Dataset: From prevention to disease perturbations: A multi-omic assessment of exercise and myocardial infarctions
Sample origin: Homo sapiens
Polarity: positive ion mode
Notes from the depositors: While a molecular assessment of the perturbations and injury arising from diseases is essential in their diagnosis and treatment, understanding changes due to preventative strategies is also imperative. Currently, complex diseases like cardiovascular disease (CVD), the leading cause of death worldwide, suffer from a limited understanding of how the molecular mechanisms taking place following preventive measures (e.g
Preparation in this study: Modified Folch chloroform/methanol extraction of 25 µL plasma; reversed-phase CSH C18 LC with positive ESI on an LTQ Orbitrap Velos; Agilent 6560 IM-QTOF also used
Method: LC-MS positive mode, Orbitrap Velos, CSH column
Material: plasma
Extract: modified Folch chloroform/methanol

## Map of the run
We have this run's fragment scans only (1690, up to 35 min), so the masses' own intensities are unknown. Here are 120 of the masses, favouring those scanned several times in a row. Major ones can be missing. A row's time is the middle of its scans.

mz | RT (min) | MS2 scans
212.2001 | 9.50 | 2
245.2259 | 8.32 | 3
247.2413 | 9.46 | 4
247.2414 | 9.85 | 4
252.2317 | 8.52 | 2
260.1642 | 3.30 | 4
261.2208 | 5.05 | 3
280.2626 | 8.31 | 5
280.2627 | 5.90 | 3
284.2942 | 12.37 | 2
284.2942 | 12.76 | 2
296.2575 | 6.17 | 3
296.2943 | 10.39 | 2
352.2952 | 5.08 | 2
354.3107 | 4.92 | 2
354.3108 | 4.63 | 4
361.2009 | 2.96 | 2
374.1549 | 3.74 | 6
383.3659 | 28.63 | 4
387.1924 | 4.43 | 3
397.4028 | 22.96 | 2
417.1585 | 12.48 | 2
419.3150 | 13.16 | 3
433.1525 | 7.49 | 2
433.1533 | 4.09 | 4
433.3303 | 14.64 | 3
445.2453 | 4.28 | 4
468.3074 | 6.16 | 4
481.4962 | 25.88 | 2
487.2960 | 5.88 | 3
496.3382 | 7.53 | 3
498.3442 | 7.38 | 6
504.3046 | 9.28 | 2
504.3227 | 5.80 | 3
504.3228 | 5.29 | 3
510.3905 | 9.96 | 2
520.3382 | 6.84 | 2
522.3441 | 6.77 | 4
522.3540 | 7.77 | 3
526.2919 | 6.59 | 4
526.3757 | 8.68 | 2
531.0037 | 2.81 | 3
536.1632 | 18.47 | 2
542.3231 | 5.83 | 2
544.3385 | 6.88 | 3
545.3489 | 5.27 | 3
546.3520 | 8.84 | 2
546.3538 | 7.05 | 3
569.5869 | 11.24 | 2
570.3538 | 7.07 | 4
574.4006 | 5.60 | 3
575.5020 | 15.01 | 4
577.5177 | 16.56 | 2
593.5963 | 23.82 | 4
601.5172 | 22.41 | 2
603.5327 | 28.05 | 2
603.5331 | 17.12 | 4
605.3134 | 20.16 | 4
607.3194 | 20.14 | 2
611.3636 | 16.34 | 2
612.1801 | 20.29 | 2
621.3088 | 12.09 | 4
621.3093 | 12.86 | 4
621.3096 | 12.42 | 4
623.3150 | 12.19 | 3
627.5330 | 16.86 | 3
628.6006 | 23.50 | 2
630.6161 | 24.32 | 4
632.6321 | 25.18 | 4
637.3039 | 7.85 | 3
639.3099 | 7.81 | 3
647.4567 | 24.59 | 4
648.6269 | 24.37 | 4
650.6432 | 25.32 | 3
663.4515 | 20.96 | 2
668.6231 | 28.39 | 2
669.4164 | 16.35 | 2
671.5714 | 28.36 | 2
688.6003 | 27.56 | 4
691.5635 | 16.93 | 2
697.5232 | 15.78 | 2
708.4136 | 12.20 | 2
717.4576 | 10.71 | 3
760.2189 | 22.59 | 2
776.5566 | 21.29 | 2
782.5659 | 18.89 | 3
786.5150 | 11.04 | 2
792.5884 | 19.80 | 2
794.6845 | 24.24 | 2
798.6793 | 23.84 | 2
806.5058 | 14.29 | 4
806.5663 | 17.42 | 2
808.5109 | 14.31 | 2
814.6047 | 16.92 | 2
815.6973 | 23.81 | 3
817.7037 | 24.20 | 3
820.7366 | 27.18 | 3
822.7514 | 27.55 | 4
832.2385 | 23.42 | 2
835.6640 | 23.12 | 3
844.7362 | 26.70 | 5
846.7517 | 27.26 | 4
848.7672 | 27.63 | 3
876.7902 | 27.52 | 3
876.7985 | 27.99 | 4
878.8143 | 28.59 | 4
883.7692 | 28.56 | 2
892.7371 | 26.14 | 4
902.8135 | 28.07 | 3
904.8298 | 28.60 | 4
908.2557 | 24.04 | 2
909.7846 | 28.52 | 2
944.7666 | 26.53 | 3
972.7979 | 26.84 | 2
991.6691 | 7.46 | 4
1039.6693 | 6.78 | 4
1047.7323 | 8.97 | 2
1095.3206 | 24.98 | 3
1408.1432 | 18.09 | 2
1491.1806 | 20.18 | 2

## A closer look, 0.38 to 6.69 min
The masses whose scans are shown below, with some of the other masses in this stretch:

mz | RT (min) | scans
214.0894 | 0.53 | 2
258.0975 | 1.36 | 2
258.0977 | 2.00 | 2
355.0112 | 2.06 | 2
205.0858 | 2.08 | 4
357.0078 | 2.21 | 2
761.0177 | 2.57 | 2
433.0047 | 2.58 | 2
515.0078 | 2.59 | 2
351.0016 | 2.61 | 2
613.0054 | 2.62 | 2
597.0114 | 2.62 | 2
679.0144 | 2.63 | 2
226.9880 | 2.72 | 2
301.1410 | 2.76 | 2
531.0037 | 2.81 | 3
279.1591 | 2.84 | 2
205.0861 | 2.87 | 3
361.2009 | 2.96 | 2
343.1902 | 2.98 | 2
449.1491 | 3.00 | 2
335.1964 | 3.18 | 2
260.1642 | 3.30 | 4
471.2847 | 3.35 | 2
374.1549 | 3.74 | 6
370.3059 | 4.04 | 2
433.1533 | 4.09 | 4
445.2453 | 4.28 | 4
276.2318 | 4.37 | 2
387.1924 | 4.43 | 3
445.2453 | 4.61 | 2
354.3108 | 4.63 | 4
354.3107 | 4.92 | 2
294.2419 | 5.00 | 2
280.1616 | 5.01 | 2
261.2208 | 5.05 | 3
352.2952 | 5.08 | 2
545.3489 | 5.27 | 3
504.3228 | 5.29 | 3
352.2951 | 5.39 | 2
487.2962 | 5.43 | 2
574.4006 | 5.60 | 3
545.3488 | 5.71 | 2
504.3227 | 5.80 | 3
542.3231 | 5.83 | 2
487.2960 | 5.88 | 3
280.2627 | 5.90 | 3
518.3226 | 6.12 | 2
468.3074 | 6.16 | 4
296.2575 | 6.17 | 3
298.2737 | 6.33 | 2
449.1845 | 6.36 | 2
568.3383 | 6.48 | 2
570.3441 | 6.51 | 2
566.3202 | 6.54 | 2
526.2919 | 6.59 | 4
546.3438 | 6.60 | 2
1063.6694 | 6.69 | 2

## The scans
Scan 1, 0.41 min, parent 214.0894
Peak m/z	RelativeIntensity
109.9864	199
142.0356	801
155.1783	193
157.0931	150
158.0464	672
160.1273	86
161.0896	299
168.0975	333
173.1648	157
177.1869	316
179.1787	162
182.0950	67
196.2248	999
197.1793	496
Unassigned.

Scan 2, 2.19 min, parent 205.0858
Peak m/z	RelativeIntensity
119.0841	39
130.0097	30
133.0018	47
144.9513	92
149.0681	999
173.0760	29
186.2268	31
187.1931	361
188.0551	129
Tentative composition C12H13O3+. Possibly formed in the source. Much of the strong signal is not assigned to this ion.

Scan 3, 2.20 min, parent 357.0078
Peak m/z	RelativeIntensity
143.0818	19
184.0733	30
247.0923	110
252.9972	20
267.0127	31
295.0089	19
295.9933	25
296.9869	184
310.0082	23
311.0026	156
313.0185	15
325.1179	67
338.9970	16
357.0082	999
Neutral losses: CH2O2 to 311.0026, C2H4O2 to 296.9869. Small ions: 143.0818 C6H11N2O2+.

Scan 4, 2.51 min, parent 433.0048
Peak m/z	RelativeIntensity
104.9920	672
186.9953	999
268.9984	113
Likely salt cluster ion: C10H15O10Na6+.

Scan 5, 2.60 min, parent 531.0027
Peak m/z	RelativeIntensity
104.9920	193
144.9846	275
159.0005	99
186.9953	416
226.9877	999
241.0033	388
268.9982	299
Likely inorganic or metal-containing ion. This scan alone may not settle the call.

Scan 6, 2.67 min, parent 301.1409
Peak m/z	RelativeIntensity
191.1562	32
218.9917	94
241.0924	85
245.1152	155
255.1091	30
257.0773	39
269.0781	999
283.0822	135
Tentative composition C16H22NaO4+. Another ion of the same compound would help confirm this.

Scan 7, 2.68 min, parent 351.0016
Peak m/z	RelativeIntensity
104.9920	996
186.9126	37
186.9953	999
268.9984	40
Likely salt cluster ion: C8H12O8Na5+.

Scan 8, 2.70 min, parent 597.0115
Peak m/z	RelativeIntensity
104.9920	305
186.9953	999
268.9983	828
Likely salt cluster ion: C14H21O14Na8+.

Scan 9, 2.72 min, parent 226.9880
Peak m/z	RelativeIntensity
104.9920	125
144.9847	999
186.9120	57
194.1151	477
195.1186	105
Likely salt cluster ion: C4H7O5Na4+. This scan alone may not settle the call.

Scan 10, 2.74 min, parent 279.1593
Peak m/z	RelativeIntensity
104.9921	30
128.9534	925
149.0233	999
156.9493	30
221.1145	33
Tentative composition C16H23O4+. This scan alone may not settle the call.
Candidates for C16H22O4 [M+H]+, with the chance of each: 20% Dibutyl phthalate, CCCCOC(=O)c1ccccc1C(=O)OCCCC; 3% Octyl hydrogen phthalate, CCCCCCCCOC(=O)c1ccccc1C(=O)O; 3% Diisobutyl phthalate, CC(C)COC(=O)c1ccccc1C(=O)OCC(C)C; 74% something else
Peak assignments: 149.0233 C8H5O3+ (C8H18O lost)

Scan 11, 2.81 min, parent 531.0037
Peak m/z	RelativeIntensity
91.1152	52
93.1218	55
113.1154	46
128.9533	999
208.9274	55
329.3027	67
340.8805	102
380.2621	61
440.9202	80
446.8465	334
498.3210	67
Likely inorganic or metal-containing ion.

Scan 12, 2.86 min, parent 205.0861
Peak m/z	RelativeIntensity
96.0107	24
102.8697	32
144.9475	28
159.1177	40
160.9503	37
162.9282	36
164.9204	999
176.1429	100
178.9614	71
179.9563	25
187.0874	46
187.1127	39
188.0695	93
Tentative composition C12H13O3+. This scan alone may not settle the call.

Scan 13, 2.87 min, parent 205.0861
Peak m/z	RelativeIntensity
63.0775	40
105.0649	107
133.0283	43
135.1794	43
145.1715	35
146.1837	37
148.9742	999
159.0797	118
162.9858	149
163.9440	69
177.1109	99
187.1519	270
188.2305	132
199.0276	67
Tentative composition C12H13O3+. This scan alone may not settle the call. Much of the strong signal is not assigned to this ion.

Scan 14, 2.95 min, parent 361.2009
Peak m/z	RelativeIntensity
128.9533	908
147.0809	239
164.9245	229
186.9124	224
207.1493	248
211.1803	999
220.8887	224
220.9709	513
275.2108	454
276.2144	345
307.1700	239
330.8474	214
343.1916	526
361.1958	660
Neutral losses: H2O to 343.1916, 3 H2O to 307.1700.

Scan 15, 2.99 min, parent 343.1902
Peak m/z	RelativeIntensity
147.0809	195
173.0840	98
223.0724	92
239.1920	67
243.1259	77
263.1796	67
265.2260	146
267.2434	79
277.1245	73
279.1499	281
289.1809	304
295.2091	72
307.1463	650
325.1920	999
Ion formula C21H27O4+; adduct and structure open. This scan alone may not settle the call. Much of the strong signal is not assigned to this ion.

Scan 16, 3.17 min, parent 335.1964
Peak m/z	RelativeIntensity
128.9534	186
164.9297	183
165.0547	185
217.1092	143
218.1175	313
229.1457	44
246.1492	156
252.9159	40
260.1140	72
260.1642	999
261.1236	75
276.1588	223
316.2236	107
Neutral losses: C2H5NO2 to 260.1642. Candidate ion formulas, none certain: C18H27N2O4+, score 0.26.

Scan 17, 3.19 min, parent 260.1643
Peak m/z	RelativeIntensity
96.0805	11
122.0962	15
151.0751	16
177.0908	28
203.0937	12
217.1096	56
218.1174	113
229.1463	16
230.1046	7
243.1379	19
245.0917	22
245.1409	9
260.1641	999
Tentative composition C16H22NO2+.
Peak assignments: 96.0805 C6H10N+ (C10H12O2 lost); 122.0962 C8H12N+ (C8H10O2 lost); 151.0751 C9H11O2+ (C7H11N lost); 177.0908 C11H13O2+ (C5H9N lost); 203.0937 C12H13NO2+•; 217.1096 C13H15NO2+•; 218.1174 C13H16NO2+ (C3H6 lost); 229.1463 C15H19NO+•; 243.1379 C16H19O2+ (NH3 lost); 260.1641 C16H22NO2+ (precursor)

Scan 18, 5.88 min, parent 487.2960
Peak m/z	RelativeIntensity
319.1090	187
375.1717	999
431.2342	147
Tentatively CC(C)(C)c1cc2c(c(C(C)(C)C)c1)OP(=O)(O)Oc1c(cc(C(C)(C)C)cc1C(C)(C)C)C2 (C29H43O4P, [M+H]+). Class: Organic phosphoric acids and derivatives.
Candidates for C29H43O4P [M+H]+, with the chance of each: 54% CC(C)(C)c1cc2c(c(C(C)(C)C)c1)OP(=O)(O)Oc1c(cc(C(C)(C)C)cc1C(C)(C)C)C2; 4% CC(C)(C)c1ccc2c(C(C)(C)C)c1Cc1c(C(C)(C)C)ccc(c1C(C)(C)C)OP(=O)(O)O2; 4% COP1(=O)Oc2c(cc(C(C)(C)C)cc2C(C)(C)C)-c2cc(C(C)(C)C)cc(C(C)(C)C)c2O1; 4% CC(C)(C)c1cc2c(c(C(C)(C)C)c1)Cc1c(cc(C(C)(C)C)cc1C(C)(C)C)OP(=O)(O)O2; 34% something else
Peak assignments: 319.1090 C17H20O4P+ (C12H24 lost); 375.1717 C21H28O4P+ (C8H16 lost); 431.2342 C25H36O4P+ (C4H8 lost)

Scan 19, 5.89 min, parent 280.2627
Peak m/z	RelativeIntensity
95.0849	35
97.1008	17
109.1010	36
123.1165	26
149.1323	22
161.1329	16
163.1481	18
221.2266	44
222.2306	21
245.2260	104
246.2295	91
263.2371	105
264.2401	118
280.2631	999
Tentative composition C18H34NO+.
Peak assignments: 95.0849 C7H11+ (C11H23NO lost); 97.1008 C7H13+ (C11H21NO lost); 109.1010 C8H13+ (C10H21NO lost); 123.1165 C9H15+ (C9H19NO lost); 149.1323 C11H17+ (C7H17NO lost); 163.1481 C12H19+ (C6H15NO lost); 221.2266 C16H29+ (C2H5NO lost); 245.2260 C18H29+ (H2O + NH3 lost); 263.2371 C18H31O+ (NH3 lost); 280.2631 C18H34NO+ (precursor)

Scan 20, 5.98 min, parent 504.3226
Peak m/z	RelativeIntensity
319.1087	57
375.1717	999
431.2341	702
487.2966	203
Comes out with scan 18, and together they fit one molecule, C29H43O4P, as [M+H]+ there and [M+NH4]+ here. That would make the ion C29H47NO4P+.
Candidates for C29H43O4P [M+NH4]+, with the chance of each: 47% CC(C)(C)c1cc2c(c(C(C)(C)C)c1)OP(=O)(O)Oc1c(cc(C(C)(C)C)cc1C(C)(C)C)C2; 53% something else
Peak assignments: 319.1087 C17H20O4P+ (C12H27N lost); 375.1717 C21H28O4P+ (C8H19N lost); 431.2341 C25H36O4P+ (C4H11N lost); 487.2966 C29H44O4P+ (NH3 lost)

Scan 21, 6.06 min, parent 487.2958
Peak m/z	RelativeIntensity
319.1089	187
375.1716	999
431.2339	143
Tentatively CC(C)(C)c1cc2c(c(C(C)(C)C)c1)OP(=O)(O)Oc1c(cc(C(C)(C)C)cc1C(C)(C)C)C2 (C29H43O4P, [M+H]+). Class: Organic phosphoric acids and derivatives.
Candidates for C29H43O4P [M+H]+, with the chance of each: 54% CC(C)(C)c1cc2c(c(C(C)(C)C)c1)OP(=O)(O)Oc1c(cc(C(C)(C)C)cc1C(C)(C)C)C2; 4% CC(C)(C)c1ccc2c(C(C)(C)C)c1Cc1c(C(C)(C)C)ccc(c1C(C)(C)C)OP(=O)(O)O2; 4% COP1(=O)Oc2c(cc(C(C)(C)C)cc2C(C)(C)C)-c2cc(C(C)(C)C)cc(C(C)(C)C)c2O1; 4% CC(C)(C)c1cc2c(c(C(C)(C)C)c1)Cc1c(cc(C(C)(C)C)cc1C(C)(C)C)OP(=O)(O)O2; 34% something else
Peak assignments: 319.1089 C17H20O4P+ (C12H24 lost); 375.1716 C21H28O4P+ (C8H16 lost); 431.2339 C25H36O4P+ (C4H8 lost)

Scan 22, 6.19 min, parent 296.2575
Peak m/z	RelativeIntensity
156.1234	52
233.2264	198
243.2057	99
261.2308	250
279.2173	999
Tentative composition C18H34NO2+.

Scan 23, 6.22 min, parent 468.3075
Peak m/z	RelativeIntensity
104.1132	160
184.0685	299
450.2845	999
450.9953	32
Tentative composition C22H47NO7P+. Much of the strong signal is not assigned to this ion.

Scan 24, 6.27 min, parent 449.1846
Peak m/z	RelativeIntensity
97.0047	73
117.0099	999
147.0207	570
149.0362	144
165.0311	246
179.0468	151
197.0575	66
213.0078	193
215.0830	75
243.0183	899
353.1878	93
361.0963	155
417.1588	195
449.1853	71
Tentative composition C20H35O7P2+.
Peak assignments: 97.0047 CH6O3P+; 147.0207 C5H8O3P+; 149.0362 C5H10O3P+; 165.0311 C5H10O4P+; 179.0468 C6H12O4P+; 213.0078 C5H11O5P2+; 215.0830 C10H16O3P+; 243.0183 C6H13O6P2+; 353.1878 C19H30O4P+ (CH5O3P lost); 361.0963 C15H23O6P2+ (C5H12O lost); 417.1588 C19H31O6P2+ (CH4O lost); 449.1853 C20H35O7P2+ (precursor)

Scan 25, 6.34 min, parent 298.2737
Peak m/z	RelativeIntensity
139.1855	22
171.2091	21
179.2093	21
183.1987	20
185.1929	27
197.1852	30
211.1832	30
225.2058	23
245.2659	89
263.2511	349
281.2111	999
Ion formula C18H36NO2+; adduct and structure open. This scan alone may not settle the call. Much of the strong signal is not assigned to this ion.

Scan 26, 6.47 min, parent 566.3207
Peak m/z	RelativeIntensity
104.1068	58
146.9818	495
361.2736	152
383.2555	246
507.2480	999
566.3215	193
Probably LPC 20:4, C28H50NO7P, as [M+Na]+.
Peak assignments: 104.1068 C5H14NO+; 146.9818 C2H5NaO4P+; 361.2736 C23H37O3+; 507.2480 C25H41NaO7P+ (C3H9N lost); 566.3215 C28H50NNaO7P+ (precursor)

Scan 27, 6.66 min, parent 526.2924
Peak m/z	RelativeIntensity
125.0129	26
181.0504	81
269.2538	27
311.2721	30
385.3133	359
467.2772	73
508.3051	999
Ion formula C27H45NO7P+; adduct and structure open. This scan alone may not settle the call.

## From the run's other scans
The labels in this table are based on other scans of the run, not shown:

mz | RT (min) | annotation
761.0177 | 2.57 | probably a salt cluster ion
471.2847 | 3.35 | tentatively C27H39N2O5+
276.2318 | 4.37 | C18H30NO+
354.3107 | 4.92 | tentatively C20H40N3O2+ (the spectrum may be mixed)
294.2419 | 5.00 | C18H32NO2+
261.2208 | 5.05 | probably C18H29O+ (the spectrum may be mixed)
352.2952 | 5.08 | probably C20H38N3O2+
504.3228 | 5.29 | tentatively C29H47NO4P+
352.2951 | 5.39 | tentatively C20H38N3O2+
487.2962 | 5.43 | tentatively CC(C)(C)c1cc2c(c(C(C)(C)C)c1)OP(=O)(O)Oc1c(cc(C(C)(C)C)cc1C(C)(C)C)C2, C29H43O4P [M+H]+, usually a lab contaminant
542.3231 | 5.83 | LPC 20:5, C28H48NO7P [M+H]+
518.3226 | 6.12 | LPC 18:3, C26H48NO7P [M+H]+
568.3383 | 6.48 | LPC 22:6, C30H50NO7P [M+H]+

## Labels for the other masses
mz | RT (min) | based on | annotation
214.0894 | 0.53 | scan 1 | unlabelled
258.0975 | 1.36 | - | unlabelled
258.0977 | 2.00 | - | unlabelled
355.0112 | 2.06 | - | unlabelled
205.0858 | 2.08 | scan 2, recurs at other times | tentatively C12H13O3+ (the spectrum may be mixed) (perhaps background, or a peak's tail)
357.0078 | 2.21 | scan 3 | unlabelled
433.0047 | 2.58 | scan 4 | probably a salt cluster ion
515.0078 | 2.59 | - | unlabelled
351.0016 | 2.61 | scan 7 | probably a salt cluster ion
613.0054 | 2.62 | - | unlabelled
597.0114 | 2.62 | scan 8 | probably a salt cluster ion
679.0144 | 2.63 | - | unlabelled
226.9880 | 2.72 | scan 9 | probably a salt cluster ion
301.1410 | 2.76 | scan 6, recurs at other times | tentatively C16H22NaO4+ (perhaps background, or a peak's tail)
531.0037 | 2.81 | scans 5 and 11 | probably an inorganic or metal-containing ion
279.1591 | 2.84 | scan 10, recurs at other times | tentatively C16H23O4+ (perhaps background, or a peak's tail)
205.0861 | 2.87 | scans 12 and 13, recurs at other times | tentatively C12H13O3+ (perhaps background, or a peak's tail)
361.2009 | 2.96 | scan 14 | unlabelled
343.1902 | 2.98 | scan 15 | probably C21H27O4+ (the spectrum may be mixed)
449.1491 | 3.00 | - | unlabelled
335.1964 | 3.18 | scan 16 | unlabelled
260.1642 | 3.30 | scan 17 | tentatively C16H22NO2+
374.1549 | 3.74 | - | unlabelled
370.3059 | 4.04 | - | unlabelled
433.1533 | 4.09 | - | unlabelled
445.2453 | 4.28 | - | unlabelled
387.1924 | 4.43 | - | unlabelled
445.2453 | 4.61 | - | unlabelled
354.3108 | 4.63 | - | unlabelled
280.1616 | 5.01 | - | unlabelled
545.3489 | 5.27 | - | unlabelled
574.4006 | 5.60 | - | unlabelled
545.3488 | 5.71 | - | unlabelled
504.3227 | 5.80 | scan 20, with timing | probably [M+NH4]+ of the molecule that gives 487.2960 (C29H43O4P), usually a lab contaminant
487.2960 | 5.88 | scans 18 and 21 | tentatively CC(C)(C)c1cc2c(c(C(C)(C)C)c1)OP(=O)(O)Oc1c(cc(C(C)(C)C)cc1C(C)(C)C)C2, C29H43O4P [M+H]+, usually a lab contaminant
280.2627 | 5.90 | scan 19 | tentatively C18H34NO+
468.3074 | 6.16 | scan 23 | tentatively C22H47NO7P+ (the spectrum may be mixed)
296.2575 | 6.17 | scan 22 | tentatively C18H34NO2+
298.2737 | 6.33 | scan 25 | probably C18H36NO2+ (the spectrum may be mixed)
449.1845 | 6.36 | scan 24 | tentatively C20H35O7P2+
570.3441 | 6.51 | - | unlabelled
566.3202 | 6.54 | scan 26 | likely LPC 20:4, C28H50NO7P [M+Na]+
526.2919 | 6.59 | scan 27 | probably C27H45NO7P+
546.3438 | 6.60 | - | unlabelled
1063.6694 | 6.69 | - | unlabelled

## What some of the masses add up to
- At 5.88 min, 2 masses probably come from one molecule, tentatively CC(C)(C)c1cc2c(c(C(C)(C)C)c1)OP(=O)(O)Oc1c(cc(C(C)(C)C)cc1C(C)(C)C)C2 (C29H43O4P), usually a lab contaminant: 487.2960 [M+H]+ and 504.3227 [M+NH4]+.